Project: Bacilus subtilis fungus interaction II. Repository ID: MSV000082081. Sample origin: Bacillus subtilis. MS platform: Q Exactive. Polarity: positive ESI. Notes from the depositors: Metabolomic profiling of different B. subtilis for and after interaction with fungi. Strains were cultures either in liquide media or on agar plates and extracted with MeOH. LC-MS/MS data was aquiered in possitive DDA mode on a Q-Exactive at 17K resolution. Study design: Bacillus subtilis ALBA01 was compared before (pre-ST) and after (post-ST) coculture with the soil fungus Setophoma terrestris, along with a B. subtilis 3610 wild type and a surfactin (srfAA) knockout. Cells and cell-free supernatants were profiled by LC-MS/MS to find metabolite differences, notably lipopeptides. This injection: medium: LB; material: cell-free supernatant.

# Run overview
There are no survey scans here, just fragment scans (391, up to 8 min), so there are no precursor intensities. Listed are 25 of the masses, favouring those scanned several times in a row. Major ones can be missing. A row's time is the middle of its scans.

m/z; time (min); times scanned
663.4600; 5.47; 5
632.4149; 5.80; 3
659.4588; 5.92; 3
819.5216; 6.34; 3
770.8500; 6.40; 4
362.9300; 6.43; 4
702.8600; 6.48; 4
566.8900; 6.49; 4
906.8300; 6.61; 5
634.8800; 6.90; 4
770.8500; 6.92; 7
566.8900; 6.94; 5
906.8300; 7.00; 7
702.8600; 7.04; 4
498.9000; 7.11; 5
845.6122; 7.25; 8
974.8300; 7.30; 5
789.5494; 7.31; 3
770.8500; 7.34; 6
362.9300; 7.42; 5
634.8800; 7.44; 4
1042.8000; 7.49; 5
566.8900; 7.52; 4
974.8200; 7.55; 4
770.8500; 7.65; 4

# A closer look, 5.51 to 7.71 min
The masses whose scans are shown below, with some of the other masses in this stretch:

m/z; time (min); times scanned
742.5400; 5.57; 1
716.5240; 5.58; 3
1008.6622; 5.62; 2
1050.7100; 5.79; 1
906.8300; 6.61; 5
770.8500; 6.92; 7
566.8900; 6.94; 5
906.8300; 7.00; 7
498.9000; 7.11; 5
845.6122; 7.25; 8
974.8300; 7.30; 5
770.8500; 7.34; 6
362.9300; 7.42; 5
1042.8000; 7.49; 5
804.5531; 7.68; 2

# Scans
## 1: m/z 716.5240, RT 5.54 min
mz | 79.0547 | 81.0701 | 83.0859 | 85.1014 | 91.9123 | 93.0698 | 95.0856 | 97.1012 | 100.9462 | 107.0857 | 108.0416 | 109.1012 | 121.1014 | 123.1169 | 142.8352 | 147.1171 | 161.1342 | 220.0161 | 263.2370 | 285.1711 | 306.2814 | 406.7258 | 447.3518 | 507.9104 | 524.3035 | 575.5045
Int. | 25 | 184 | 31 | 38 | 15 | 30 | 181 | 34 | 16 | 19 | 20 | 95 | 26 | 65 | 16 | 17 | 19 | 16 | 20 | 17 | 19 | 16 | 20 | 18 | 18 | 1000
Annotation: phosphatidylethanolamine; PE 34:2; C39H74NO8P; [M+H]+. Only the total of carbons and double bonds is known.
Annotated peaks:
  575.5045: C37H67O4+
  123.1169: C9H15+
  109.1012: C8H13+
  95.0856: C7H11+
  81.0701: C6H9+

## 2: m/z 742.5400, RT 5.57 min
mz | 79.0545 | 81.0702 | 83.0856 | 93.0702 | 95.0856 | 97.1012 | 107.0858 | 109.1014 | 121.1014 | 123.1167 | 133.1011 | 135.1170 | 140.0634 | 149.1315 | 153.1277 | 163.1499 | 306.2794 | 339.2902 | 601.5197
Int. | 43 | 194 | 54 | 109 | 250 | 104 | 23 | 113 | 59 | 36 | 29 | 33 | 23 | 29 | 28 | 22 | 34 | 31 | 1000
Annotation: Lipid: PE 36:3 (C41H76NO8P, [M+H]+).
Annotated peaks:
  601.5197: C39H69O4+
  121.1014: C9H13+
  109.1014: C8H13+
  97.1012: C7H13+
  95.0856: C7H11+
  93.0702: C7H9+
  83.0856: C6H11+
  81.0702: C6H9+
  79.0545: C6H7+

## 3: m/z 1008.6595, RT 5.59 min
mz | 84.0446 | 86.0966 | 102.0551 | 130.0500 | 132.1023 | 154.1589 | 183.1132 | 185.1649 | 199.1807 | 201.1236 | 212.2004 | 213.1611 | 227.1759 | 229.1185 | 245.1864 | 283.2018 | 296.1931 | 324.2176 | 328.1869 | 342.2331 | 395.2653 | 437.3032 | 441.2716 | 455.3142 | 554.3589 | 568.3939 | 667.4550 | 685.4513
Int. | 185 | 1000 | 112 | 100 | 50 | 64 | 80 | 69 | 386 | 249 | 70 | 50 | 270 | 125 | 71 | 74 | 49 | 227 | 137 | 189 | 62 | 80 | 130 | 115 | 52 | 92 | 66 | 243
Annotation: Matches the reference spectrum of Surfactin A. Formula C51H89N7O13, ion [M+H]+, structure C(CC(=O)O)C1NC(=O)CC(CCCCCCCC(C)C)OC(=O)C(CC(C)C)NC(=O)C(CC(C)C)NC(=O)C(CC(=O)O)NC(=O)C(C(C)C)NC(=O)C(CC(C)C)NC(=O)C(CC(C)C)NC1=O. No standard was run, so an isomer is possible. Compound class: Organic acids and derivatives / Peptidomimetics.
Annotated peaks:
  342.2331: C26H30+•
  296.1931: C10H26N5O5+
  283.2018: C15H27N2O3+
  245.1864: C12H25N2O3+
  229.1185: C10H17N2O4+
  227.1759: C12H23N2O2+
  212.2004: C13H26NO+
  201.1236: C9H17N2O3+
  199.1807: C11H23N2O+
  185.1649: C10H21N2O+
  183.1132: C9H15N2O2+
  154.1589: C10H20N+
  132.1023: C6H14NO2+
  130.0500: C5H8NO3+
  102.0551: C4H8NO2+
  86.0966: C5H12N+
  84.0446: C4H6NO+

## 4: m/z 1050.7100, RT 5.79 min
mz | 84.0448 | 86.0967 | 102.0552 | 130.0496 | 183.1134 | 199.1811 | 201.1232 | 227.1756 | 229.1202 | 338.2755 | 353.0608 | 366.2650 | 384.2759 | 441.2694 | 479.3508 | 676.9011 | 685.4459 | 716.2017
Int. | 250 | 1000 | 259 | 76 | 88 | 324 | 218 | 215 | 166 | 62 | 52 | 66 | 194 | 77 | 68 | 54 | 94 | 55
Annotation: Formula C54H95N7O13, ion [M+H]+. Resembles Surfactin D (CC(C)CC1NC(=O)C(CC(=O)O)NC(=O)C(C(C)C)NC(=O)C(CC(C)C)NC(=O)C(CC(C)C)NC(=O)C(CCC(=O)O)NC(=O)CC(CCCCCCCCCCC(C)C)OC(=O)C(CC(C)C)NC1=O) but not peak for peak; possibly an isomer. The spectrum does not place double bonds or branches. Class: Organic acids and derivatives / Peptidomimetics.
Annotated peaks:
  229.1202: C11H13N6+
  227.1756: C12H23N2O2+
  201.1232: C9H17N2O3+
  199.1811: C11H23N2O+
  183.1134: C9H15N2O2+
  130.0496: C5H8NO3+
  102.0552: C4H8NO2+
  86.0967: C5H12N+
  84.0448: C4H6NO+

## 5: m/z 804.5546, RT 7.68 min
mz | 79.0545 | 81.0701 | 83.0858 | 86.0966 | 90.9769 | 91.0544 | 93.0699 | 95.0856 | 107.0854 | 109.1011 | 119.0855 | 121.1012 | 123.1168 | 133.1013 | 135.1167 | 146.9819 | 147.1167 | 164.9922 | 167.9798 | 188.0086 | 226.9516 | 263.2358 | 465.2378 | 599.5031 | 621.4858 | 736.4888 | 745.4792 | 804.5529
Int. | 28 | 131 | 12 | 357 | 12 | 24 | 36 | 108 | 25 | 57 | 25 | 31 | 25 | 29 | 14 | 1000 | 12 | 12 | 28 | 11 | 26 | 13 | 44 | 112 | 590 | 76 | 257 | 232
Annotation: [M+Na]+ of C44H80NO8P. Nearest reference: PC 36:4; the fit is partial. Belongs to phosphatidylcholine.
Annotated peaks:
  804.5529: precursor
  745.4792: C41H71NaO8P+ loss of C3H9N
  146.9819: C2H5NaO4P+
  135.1167: C10H15+
  133.1013: C10H13+
  123.1168: C9H15+
  121.1012: C9H13+
  119.0855: C9H11+
  109.1011: C8H13+
  107.0854: C8H11+
  95.0856: C7H11+
  93.0699: C7H9+
  91.0544: C7H7+
  86.0966: C5H12N+
  83.0858: C6H11+
  81.0701: C6H9+
  79.0545: C6H7+

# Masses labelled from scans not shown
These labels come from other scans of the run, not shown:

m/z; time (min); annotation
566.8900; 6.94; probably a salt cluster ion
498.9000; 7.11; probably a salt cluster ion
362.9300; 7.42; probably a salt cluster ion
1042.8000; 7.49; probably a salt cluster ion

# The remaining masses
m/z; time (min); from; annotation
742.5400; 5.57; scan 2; PE 36:3, C41H76NO8P [M+H]+
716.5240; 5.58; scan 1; PE 34:2, C39H74NO8P [M+H]+
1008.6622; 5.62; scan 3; putatively Surfactin A or an isomer, C51H89N7O13 [M+H]+
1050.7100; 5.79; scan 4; tentatively Surfactin D or an isomer, C54H95N7O13 [M+H]+
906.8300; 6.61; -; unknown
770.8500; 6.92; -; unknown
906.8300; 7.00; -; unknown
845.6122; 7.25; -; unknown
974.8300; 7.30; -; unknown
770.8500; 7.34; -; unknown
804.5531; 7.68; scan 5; tentatively PC 36:4 or an isomer, C44H80NO8P [M+Na]+